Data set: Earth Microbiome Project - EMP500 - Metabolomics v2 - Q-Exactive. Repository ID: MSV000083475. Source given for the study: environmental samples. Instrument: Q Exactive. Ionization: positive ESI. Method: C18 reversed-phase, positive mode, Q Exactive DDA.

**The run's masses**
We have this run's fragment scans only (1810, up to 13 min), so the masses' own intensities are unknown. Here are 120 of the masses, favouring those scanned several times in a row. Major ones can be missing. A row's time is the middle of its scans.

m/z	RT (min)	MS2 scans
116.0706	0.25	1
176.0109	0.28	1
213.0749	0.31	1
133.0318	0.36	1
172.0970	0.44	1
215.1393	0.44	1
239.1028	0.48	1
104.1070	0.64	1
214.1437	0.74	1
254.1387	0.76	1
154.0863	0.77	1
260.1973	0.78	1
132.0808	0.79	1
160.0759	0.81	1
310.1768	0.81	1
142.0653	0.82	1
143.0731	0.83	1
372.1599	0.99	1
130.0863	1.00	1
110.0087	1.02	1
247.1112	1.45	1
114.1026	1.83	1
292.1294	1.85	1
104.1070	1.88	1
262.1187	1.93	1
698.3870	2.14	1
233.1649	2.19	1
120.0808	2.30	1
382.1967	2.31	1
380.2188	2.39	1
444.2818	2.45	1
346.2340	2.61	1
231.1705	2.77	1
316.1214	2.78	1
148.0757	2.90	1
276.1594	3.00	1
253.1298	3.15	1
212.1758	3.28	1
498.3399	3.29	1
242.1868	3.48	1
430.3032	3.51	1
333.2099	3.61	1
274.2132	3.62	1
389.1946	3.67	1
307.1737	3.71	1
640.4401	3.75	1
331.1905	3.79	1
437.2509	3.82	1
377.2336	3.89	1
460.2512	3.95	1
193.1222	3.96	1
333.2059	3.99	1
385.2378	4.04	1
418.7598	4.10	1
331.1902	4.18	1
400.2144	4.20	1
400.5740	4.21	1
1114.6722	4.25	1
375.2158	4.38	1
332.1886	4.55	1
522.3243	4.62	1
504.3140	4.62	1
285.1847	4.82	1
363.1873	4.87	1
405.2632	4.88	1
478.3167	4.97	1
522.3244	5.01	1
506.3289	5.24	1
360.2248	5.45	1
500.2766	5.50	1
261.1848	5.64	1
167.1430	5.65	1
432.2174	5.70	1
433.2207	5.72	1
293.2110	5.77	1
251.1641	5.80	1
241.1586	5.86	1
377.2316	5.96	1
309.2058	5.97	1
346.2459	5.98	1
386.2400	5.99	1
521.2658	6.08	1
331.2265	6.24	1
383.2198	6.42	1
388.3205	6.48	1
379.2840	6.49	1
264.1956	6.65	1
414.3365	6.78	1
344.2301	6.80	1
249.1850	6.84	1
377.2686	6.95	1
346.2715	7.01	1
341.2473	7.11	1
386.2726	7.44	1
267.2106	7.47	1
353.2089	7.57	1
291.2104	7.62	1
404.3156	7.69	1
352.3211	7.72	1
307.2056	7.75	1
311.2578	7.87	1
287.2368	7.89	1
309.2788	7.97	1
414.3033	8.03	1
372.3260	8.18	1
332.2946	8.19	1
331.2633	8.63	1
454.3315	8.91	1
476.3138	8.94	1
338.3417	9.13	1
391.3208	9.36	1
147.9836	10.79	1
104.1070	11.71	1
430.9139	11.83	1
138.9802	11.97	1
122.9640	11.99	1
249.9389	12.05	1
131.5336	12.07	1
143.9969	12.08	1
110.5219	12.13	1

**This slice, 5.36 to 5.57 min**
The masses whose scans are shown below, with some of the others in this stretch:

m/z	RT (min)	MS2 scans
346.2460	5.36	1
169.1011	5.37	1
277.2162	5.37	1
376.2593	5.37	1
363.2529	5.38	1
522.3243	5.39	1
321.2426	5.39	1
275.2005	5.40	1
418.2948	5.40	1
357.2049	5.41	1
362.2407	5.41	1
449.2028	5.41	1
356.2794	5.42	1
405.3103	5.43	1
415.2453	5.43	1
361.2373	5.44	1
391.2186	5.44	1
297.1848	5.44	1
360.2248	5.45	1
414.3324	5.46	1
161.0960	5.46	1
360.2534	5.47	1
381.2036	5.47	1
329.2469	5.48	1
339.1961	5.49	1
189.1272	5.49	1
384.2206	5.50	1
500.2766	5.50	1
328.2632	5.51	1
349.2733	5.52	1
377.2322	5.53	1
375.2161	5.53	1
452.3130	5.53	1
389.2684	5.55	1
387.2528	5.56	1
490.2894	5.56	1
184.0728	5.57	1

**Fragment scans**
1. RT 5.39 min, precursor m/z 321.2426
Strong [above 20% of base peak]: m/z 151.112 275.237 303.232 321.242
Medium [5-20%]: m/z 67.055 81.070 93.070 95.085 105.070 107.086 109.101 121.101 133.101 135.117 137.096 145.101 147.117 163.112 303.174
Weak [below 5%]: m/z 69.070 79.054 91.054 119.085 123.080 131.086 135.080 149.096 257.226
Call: [M+H]+ of C20H32O3; a weak lead is 12,15-Epoxy-13,14-dimethyloctadeca-12,14,16-trienoic acid, CC=Cc1oc(CCCCCCCCCCC(=O)O)c(C)c1C or something close to it. Confidence 0.57.
Peak assignments:
  321.242 = C20H33O3+ precursor
  303.232 = C20H31O2+ (loss of H2O)
  275.237 = C19H31O+ (loss of CH2O2)
  163.112 = C11H15O+
  151.112 = C10H15O+
  149.096 = C10H13O+
  147.117 = C11H15+
  145.101 = C11H13+
  137.096 = C9H13O+
  135.117 = C10H15+
  133.101 = C10H13+
  121.101 = C9H13+
  119.085 = C9H11+
  109.101 = C8H13+
  107.086 = C8H11+
  105.070 = C8H9+
  95.085 = C7H11+
  93.070 = C7H9+
  81.070 = C6H9+
  79.054 = C6H7+
  69.070 = C5H9+
  67.055 = C5H7+

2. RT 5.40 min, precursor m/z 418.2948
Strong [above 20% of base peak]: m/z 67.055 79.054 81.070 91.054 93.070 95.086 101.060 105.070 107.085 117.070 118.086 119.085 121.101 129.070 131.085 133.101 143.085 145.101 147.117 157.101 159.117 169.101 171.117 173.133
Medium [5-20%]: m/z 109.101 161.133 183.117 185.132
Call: C25H40NO4+; most likely C25H39NO4 as [M+H]+. No structure assigned. Confidence 0.82.
Peak assignments:
  185.132 = C14H17+
  183.117 = C14H15+
  173.133 = C13H17+
  171.117 = C13H15+
  169.101 = C13H13+
  161.133 = C12H17+
  159.117 = C12H15+
  157.101 = C12H13+
  147.117 = C11H15+
  145.101 = C11H13+
  143.085 = C11H11+
  133.101 = C10H13+
  131.085 = C10H11+
  129.070 = C10H9+
  121.101 = C9H13+
  119.085 = C9H11+
  118.086 = C5H12NO2+
  117.070 = C9H9+
  109.101 = C8H13+
  107.085 = C8H11+
  105.070 = C8H9+
  101.060 = C5H9O2+
  95.086 = C7H11+
  93.070 = C7H9+
  91.054 = C7H7+
  81.070 = C6H9+
  79.054 = C6H7+
  67.055 = C5H7+

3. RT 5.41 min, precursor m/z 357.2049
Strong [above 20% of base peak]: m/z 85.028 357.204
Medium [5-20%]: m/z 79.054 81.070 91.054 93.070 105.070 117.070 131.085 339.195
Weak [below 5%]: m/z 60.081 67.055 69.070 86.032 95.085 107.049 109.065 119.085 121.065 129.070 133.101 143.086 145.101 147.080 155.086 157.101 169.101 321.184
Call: Tentative composition C22H29O4+. A better scan would help confirm this. Confidence 0.62.
Peak assignments:
  357.204 = C22H29O4+ precursor
  339.195 = C22H27O3+ (loss of H2O)
  321.184 = C22H25O2+ (loss of 2 H2O)
  169.101 = C13H13+
  157.101 = C12H13+
  155.086 = C12H11+
  147.080 = C10H11O+
  145.101 = C11H13+
  143.086 = C11H11+
  133.101 = C10H13+
  131.085 = C10H11+
  129.070 = C10H9+
  121.065 = C8H9O+
  119.085 = C9H11+
  117.070 = C9H9+
  109.065 = C7H9O+
  107.049 = C7H7O+
  105.070 = C8H9+
  95.085 = C7H11+
  93.070 = C7H9+
  91.054 = C7H7+
  85.028 = C4H5O2+
  81.070 = C6H9+
  79.054 = C6H7+
  69.070 = C5H9+
  67.055 = C5H7+

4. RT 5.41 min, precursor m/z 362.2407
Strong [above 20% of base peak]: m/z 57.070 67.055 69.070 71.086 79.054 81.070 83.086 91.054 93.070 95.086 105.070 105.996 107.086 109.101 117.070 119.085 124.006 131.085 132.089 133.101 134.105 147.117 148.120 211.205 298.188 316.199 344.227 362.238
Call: The ion is C22H33O4+. The selected precursor is its M+1 isotope peak. Confidence 0.95.

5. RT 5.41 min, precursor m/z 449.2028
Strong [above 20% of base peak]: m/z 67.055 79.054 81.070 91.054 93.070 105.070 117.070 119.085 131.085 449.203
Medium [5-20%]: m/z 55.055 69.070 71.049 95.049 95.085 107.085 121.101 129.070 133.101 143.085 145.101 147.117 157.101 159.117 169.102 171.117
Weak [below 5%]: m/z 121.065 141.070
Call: Ranked ion formulas (unconfirmed): C20H33O11+, score 0.54; C21H29N4O7+, score 0.16. The first would be C20H32O11 as [M+H]+. Under C20H33O11+: assigned product ions: 171.117 C13H15+, 169.102 C13H13+, 159.117 C12H15+, 157.101 C12H13+, 147.117 C11H15+, 145.101 C11H13+, 143.085 C11H11+, 141.070 C11H9+, 133.101 C10H13+, 131.085 C10H11+, 129.070 C10H9+, 121.101 C9H13+, 121.065 C8H9O+, 119.085 C9H11+, 117.070 C9H9+, 107.085 C8H11+, 105.070 C8H9+, 95.085 C7H11+, 95.049 C6H7O+, 93.070 C7H9+, 91.054 C7H7+, 81.070 C6H9+, 79.054 C6H7+, 71.049 C4H7O+, 69.070 C5H9+, 67.055 C5H7+, 55.055 C4H7+.

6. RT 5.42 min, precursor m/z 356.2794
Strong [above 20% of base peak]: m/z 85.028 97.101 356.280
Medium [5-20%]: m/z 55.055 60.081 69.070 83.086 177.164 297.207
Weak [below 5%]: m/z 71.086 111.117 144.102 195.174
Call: acylcarnitine; CAR 13:1; C20H37NO4; [M+H]+. The chain is known only by its carbons and double bonds.
Peak assignments:
  356.280 = C20H38NO4+ precursor
  297.207 = C17H29O4+ (loss of C3H9N)
  195.174 = C13H23O+
  177.164 = C13H21+
  111.117 = C8H15+
  97.101 = C7H13+
  85.028 = C4H5O2+
  83.086 = C6H11+
  69.070 = C5H9+
  60.081 = C3H10N+
  55.055 = C4H7+

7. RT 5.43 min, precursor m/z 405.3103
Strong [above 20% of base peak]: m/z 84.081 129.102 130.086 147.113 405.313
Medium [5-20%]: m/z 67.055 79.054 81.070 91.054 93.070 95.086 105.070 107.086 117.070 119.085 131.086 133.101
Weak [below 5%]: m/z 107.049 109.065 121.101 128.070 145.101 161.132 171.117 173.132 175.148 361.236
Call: C24H40N2O3, seen as [M+H]+: FA 18:4 amide of lysine. Compound class: N-acyl amide.
Peak assignments:
  405.313 = C24H41N2O3+ precursor
  175.148 = C13H19+
  171.117 = C13H15+
  161.132 = C12H17+
  147.113 = C6H15N2O2+
  145.101 = C11H13+
  133.101 = C10H13+
  131.086 = C10H11+
  130.086 = C6H12NO2+
  129.102 = C6H13N2O+
  128.070 = C6H10NO2+
  121.101 = C9H13+
  119.085 = C9H11+
  117.070 = C9H9+
  109.065 = C7H9O+
  107.086 = C8H11+
  107.049 = C7H7O+
  105.070 = C8H9+
  95.086 = C7H11+
  93.070 = C7H9+
  91.054 = C7H7+
  84.081 = C5H10N+
  81.070 = C6H9+
  79.054 = C6H7+
  67.055 = C5H7+

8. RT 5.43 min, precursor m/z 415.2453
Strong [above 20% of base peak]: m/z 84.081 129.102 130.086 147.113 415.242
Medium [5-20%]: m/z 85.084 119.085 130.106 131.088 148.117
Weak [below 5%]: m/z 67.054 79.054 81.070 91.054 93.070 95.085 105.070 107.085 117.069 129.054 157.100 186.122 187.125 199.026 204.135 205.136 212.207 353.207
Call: Low-mass fragments fit 147.113 C6H15N2O2+, 130.086 C6H12NO2+, 129.102 C6H13N2O+, 119.085 C9H11+, 107.085 C8H11+, 105.070 C8H9+, 95.085 C7H11+, 93.070 C7H9+, 91.054 C7H7+, 84.081 C5H10N+, 81.070 C6H9+, 79.054 C6H7+, 67.054 C5H7+. Ranked ion formulas (unconfirmed): C21H31N6O3+, score 0.36.

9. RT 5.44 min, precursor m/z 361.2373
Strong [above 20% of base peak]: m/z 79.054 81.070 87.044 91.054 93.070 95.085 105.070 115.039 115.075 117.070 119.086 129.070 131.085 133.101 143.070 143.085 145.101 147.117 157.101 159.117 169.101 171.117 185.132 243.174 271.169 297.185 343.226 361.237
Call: The ion is C22H33O4+. Confidence 1.00.
Peak assignments:
  361.237 = C22H33O4+ precursor
  343.226 = C22H31O3+ (loss of H2O)
  297.185 = C20H25O2+
  271.169 = C18H23O2+ (loss of C4H10O2)
  243.174 = C17H23O+
  185.132 = C14H17+
  171.117 = C13H15+
  169.101 = C13H13+
  159.117 = C12H15+
  157.101 = C12H13+
  147.117 = C11H15+
  145.101 = C11H13+
  143.085 = C11H11+
  143.070 = C7H11O3+
  133.101 = C10H13+
  131.085 = C10H11+
  129.070 = C10H9+
  119.086 = C9H11+
  117.070 = C9H9+
  115.075 = C6H11O2+
  115.039 = C5H7O3+
  105.070 = C8H9+
  95.085 = C7H11+
  93.070 = C7H9+
  91.054 = C7H7+
  87.044 = C4H7O2+
  81.070 = C6H9+
  79.054 = C6H7+

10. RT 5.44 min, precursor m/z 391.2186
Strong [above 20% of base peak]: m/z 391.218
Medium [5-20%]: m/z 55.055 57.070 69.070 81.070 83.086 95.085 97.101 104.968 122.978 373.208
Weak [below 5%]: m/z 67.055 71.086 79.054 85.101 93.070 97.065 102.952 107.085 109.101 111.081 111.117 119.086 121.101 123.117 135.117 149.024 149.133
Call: Losses from the precursor: H2O to 373.208. Low-mass fragments fit 149.133 C11H17+, 135.117 C10H15+, 123.117 C9H15+, 121.101 C9H13+, 111.117 C8H15+, 111.081 C7H11O+, 109.101 C8H13+, 107.085 C8H11+, 97.101 C7H13+, 97.065 C6H9O+, 95.085 C7H11+, 93.070 C7H9+, 85.101 C6H13+, 83.086 C6H11+, 81.070 C6H9+, 79.054 C6H7+, 71.086 C5H11+, 69.070 C5H9+, 67.055 C5H7+, 57.070 C4H9+, 55.055 C4H7+.

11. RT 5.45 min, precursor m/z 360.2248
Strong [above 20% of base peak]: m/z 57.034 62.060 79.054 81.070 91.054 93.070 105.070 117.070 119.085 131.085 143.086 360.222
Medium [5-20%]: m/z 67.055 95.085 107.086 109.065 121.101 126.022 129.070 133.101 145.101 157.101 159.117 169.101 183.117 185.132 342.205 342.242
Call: C22H31O4+; most likely C22H30O4 as [M+H]+. No structure assigned. The selected precursor is its M+1 isotope peak. Confidence 0.87.

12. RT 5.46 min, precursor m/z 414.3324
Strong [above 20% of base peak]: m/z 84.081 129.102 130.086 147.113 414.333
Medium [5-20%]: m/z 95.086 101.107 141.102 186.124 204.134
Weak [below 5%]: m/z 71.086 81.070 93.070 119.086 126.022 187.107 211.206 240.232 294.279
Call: Level 3: related to the [M+H]+ ion of Lys-C14:0, CCCCCCCCCCCCCC(=O)NC(CCCCN)C(=O)O, with +C2H3NO (+57.0215 Da). Ion C22H44N3O4+, neutral C22H43N3O4. The formula is firmer than the structure.
Peak assignments:
  414.333 = C22H44N3O4+ precursor
  294.279 = C19H36NO+
  204.134 = C8H18N3O3+
  187.107 = C8H15N2O3+
  186.124 = C8H16N3O2+
  147.113 = C6H15N2O2+
  141.102 = C7H13N2O+
  130.086 = C6H12NO2+
  129.102 = C6H13N2O+
  101.107 = C5H13N2+
  95.086 = C7H11+
  84.081 = C5H10N+
  81.070 = C6H9+
  71.086 = C5H11+

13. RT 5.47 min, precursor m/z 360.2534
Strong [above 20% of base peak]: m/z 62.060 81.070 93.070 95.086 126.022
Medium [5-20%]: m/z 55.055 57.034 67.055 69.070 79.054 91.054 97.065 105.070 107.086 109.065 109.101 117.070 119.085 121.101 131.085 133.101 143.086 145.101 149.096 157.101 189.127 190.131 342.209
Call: The ion is C22H34NO3+. Confidence 0.99.
Peak assignments:
  189.127 = C13H17O+
  157.101 = C12H13+
  149.096 = C10H13O+
  145.101 = C11H13+
  143.086 = C11H11+
  133.101 = C10H13+
  131.085 = C10H11+
  121.101 = C9H13+
  119.085 = C9H11+
  117.070 = C9H9+
  109.101 = C8H13+
  109.065 = C7H9O+
  107.086 = C8H11+
  105.070 = C8H9+
  97.065 = C6H9O+
  95.086 = C7H11+
  93.070 = C7H9+
  91.054 = C7H7+
  81.070 = C6H9+
  79.054 = C6H7+
  69.070 = C5H9+
  67.055 = C5H7+
  62.060 = C2H8NO+
  57.034 = C3H5O+
  55.055 = C4H7+

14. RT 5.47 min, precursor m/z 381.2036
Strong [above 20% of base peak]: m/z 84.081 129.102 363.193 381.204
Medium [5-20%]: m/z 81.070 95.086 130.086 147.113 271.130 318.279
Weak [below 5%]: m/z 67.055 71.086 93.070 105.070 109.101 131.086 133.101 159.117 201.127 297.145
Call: Losses from the precursor: H2O to 363.193. Ranked ion formulas (unconfirmed): C20H25N6O2+, score 0.72. The first would be C20H24N6O2 as [M+H]+. Under C20H25N6O2+: fragments: 363.193 C20H23N6O+, 297.145 C15H17N6O+, 271.130 C13H15N6O+, 147.113 C6H15N2O2+, 130.086 C6H12NO2+, 129.102 C6H13N2O+, 105.070 C8H9+, 95.086 C7H11+, 93.070 C7H9+, 84.081 C5H10N+, 81.070 C6H9+, 67.055 C5H7+.

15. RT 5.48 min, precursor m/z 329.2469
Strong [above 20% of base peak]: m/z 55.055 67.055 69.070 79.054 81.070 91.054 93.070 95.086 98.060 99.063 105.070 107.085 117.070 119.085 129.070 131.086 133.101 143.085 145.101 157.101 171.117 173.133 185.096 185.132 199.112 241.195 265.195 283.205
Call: Tentative composition C22H33O2+. Confidence 0.90.
Peak assignments:
  283.205 = C20H27O+ (loss of C2H6O)
  265.195 = C20H25+
  241.195 = C18H25+ (loss of C4H8O2)
  199.112 = C14H15O+
  185.132 = C14H17+
  185.096 = C13H13O+
  173.133 = C13H17+
  171.117 = C13H15+
  157.101 = C12H13+
  145.101 = C11H13+
  143.085 = C11H11+
  133.101 = C10H13+
  131.086 = C10H11+
  129.070 = C10H9+
  119.085 = C9H11+
  117.070 = C9H9+
  107.085 = C8H11+
  105.070 = C8H9+
  95.086 = C7H11+
  93.070 = C7H9+
  91.054 = C7H7+
  81.070 = C6H9+
  79.054 = C6H7+
  69.070 = C5H9+
  67.055 = C5H7+
  55.055 = C4H7+

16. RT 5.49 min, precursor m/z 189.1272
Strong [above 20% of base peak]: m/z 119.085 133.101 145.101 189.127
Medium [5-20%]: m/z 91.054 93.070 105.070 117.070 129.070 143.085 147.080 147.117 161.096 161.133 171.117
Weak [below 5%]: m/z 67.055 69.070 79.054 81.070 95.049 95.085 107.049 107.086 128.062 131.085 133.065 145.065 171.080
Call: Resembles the [M+H-2H2O]+ spectrum of Dihydrojasmonic Acid (CCCCCC1C(=O)CCC1CC(=O)O, m/z 177.1274); the precursor differs by +C. Ion formula C13H17O+. Treat the relationship as a lead only.
Peak assignments:
  189.127 = C13H17O+ precursor
  171.117 = C13H15+ (loss of H2O)
  161.133 = C12H17+ (loss of CO)
  161.096 = C11H13O+ (loss of C2H4)
  147.117 = C11H15+ (loss of C2H2O)
  147.080 = C10H11O+ (loss of C3H6)
  145.101 = C11H13+ (loss of C2H4O)
  143.085 = C11H11+ (loss of C2H6O)
  133.101 = C10H13+ (loss of C3H4O)
  133.065 = C9H9O+ (loss of C4H8)
  131.085 = C10H11+ (loss of C3H6O)
  129.070 = C10H9+ (loss of C3H8O)
  119.085 = C9H11+ (loss of C4H6O)
  117.070 = C9H9+ (loss of C4H8O)
  107.086 = C8H11+ (loss of C5H6O)
  107.049 = C7H7O+ (loss of C6H10)
  105.070 = C8H9+ (loss of C5H8O)
  95.085 = C7H11+ (loss of C6H6O)
  95.049 = C6H7O+ (loss of C7H10)
  93.070 = C7H9+ (loss of C6H8O)
  91.054 = C7H7+ (loss of C6H10O)
  81.070 = C6H9+
  79.054 = C6H7+
  69.070 = C5H9+
  67.055 = C5H7+

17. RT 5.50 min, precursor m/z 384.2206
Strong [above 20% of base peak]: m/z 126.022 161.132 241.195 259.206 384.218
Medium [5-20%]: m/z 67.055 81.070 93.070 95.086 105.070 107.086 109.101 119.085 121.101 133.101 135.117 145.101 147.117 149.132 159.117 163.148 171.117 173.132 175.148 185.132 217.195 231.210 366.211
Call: A weak lead: FA 18:4 amide of taurine, C20H33NO4S, [M+H]+. Confidence 0.60.
Peak assignments:
  384.218 = C20H34NO4S+ precursor
  366.211 = C20H32NO3S+ (loss of H2O)
  259.206 = C18H27O+
  241.195 = C18H25+
  231.210 = C17H27+
  217.195 = C16H25+
  185.132 = C14H17+
  175.148 = C13H19+
  173.132 = C13H17+
  171.117 = C13H15+
  163.148 = C12H19+
  161.132 = C12H17+
  159.117 = C12H15+
  149.132 = C11H17+
  147.117 = C11H15+
  145.101 = C11H13+
  135.117 = C10H15+
  133.101 = C10H13+
  126.022 = C2H8NO3S+
  121.101 = C9H13+
  119.085 = C9H11+
  109.101 = C8H13+
  107.086 = C8H11+
  105.070 = C8H9+
  95.086 = C7H11+
  93.070 = C7H9+
  81.070 = C6H9+
  67.055 = C5H7+

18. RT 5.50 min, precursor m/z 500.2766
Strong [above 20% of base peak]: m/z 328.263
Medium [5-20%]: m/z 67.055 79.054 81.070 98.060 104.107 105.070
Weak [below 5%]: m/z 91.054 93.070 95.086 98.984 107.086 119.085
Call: [M+H]+ of C25H42NO7P; a weak lead is CCC=CCC=CCC=CCC=CCC=CCCCC(=O)NCCOP(=O)(O)OCC(O)CO or something close to it. Confidence 0.68. Likely class: Glycerophospholipids.
Peak assignments:
  328.263 = C22H34NO+
  105.070 = C8H9+
  104.107 = C5H14NO+
  98.060 = C5H8NO+
  93.070 = C7H9+
  91.054 = C7H7+
  81.070 = C6H9+
  79.054 = C6H7+
  67.055 = C5H7+

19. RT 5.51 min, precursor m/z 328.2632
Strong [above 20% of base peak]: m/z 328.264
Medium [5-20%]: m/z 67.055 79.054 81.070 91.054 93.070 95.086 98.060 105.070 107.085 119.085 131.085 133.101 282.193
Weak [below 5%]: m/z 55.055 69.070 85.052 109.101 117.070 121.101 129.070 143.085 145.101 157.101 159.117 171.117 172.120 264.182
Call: Ranked ion formulas (unconfirmed): C22H34NO+, score 0.88. Under C22H34NO+: fragments: 171.117 C13H15+, 159.117 C12H15+, 157.101 C12H13+, 145.101 C11H13+, 143.085 C11H11+, 133.101 C10H13+, 131.085 C10H11+, 129.070 C10H9+, 121.101 C9H13+, 119.085 C9H11+, 117.070 C9H9+, 109.101 C8H13+, 107.085 C8H11+, 105.070 C8H9+, 98.060 C5H8NO+, 95.086 C7H11+, 93.070 C7H9+, 91.054 C7H7+, 81.070 C6H9+, 79.054 C6H7+, 69.070 C5H9+, 67.055 C5H7+, 55.055 C4H7+.

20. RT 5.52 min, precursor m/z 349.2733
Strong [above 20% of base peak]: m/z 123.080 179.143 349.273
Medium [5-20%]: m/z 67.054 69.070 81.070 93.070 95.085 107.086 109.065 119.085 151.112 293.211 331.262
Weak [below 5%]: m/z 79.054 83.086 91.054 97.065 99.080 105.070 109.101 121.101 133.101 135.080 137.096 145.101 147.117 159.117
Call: [M+H]+ of C22H36O3; a weak lead is 12,15-Epoxy-13,14-dimethyleicosa-10,12,14-trienoic acid, CCCCCc1oc(C=CCCCCCCCCC(=O)O)c(C)c1C or something close to it. Confidence 0.52.
Peak assignments:
  349.273 = C22H37O3+ precursor
  331.262 = C22H35O2+ (loss of H2O)
  293.211 = C18H29O3+ (loss of C4H8)
  179.143 = C12H19O+
  159.117 = C12H15+
  151.112 = C10H15O+
  147.117 = C11H15+
  145.101 = C11H13+
  137.096 = C9H13O+
  135.080 = C9H11O+
  133.101 = C10H13+
  123.080 = C8H11O+
  121.101 = C9H13+
  119.085 = C9H11+
  109.101 = C8H13+
  109.065 = C7H9O+
  107.086 = C8H11+
  105.070 = C8H9+
  99.080 = C6H11O+
  97.065 = C6H9O+
  95.085 = C7H11+
  93.070 = C7H9+
  91.054 = C7H7+
  83.086 = C6H11+
  81.070 = C6H9+
  79.054 = C6H7+
  69.070 = C5H9+
  67.054 = C5H7+

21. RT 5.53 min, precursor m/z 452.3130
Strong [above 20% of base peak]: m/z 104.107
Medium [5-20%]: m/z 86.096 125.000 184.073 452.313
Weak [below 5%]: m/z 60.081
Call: C22H47NO6P+; most likely C22H46NO6P as [M+H]+. No structure assigned. Confidence 0.95. Likely class: Glycerophospholipids.
Peak assignments:
  452.313 = C22H47NO6P+ precursor
  184.073 = C5H15NO4P+
  125.000 = C2H6O4P+
  104.107 = C5H14NO+
  86.096 = C5H12N+

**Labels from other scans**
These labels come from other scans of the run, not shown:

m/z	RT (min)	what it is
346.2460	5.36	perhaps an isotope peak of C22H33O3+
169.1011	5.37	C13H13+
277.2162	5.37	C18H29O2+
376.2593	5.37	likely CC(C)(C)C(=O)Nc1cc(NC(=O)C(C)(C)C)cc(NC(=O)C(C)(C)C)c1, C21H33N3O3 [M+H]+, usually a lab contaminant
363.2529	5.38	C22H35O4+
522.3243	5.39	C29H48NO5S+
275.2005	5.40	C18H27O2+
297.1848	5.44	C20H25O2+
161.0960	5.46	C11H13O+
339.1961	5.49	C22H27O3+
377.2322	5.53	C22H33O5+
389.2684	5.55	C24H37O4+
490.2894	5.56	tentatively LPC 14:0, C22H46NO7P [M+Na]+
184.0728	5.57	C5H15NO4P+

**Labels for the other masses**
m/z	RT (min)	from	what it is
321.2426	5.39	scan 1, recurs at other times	tentatively 12,15-Epoxy-13,14-dimethyloctadeca-12,14,16-trienoic acid or an isomer, C20H32O3 [M+H]+ (perhaps background, or a peak's tail)
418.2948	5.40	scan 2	probably C25H39NO4 [M+H]+
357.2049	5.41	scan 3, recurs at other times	tentatively C22H29O4+ (perhaps background, or a peak's tail)
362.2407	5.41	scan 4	perhaps an isotope peak of C22H33O4+
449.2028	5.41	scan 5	not assigned
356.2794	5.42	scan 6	CAR 13:1, C20H37NO4 [M+H]+
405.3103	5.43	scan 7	putatively FA 18:4 amide of lysine, C24H40N2O3 [M+H]+
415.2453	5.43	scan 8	not assigned
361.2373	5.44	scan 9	C22H33O4+
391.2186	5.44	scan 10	not assigned
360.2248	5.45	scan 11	perhaps an isotope peak of C22H31O4+
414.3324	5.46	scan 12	probably C22H43N3O4 [M+H]+
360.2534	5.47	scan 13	C22H34NO3+
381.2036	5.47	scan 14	not assigned
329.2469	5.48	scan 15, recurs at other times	tentatively C22H33O2+ (perhaps background, or a peak's tail)
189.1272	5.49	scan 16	C13H17O+
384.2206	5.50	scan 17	tentatively FA 18:4 amide of taurine, C20H33NO4S [M+H]+
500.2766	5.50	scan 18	tentatively CCC=CCC=CCC=CCC=CCC=CCCCC(=O)NCCOP(=O)(O)OCC(O)CO or an isomer, C25H42NO7P [M+H]+
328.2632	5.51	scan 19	not assigned
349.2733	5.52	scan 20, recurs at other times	tentatively 12,15-Epoxy-13,14-dimethyleicosa-10,12,14-trienoic acid or an isomer, C22H36O3 [M+H]+ (perhaps background, or a peak's tail)
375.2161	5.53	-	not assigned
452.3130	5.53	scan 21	probably C22H46NO6P [M+H]+
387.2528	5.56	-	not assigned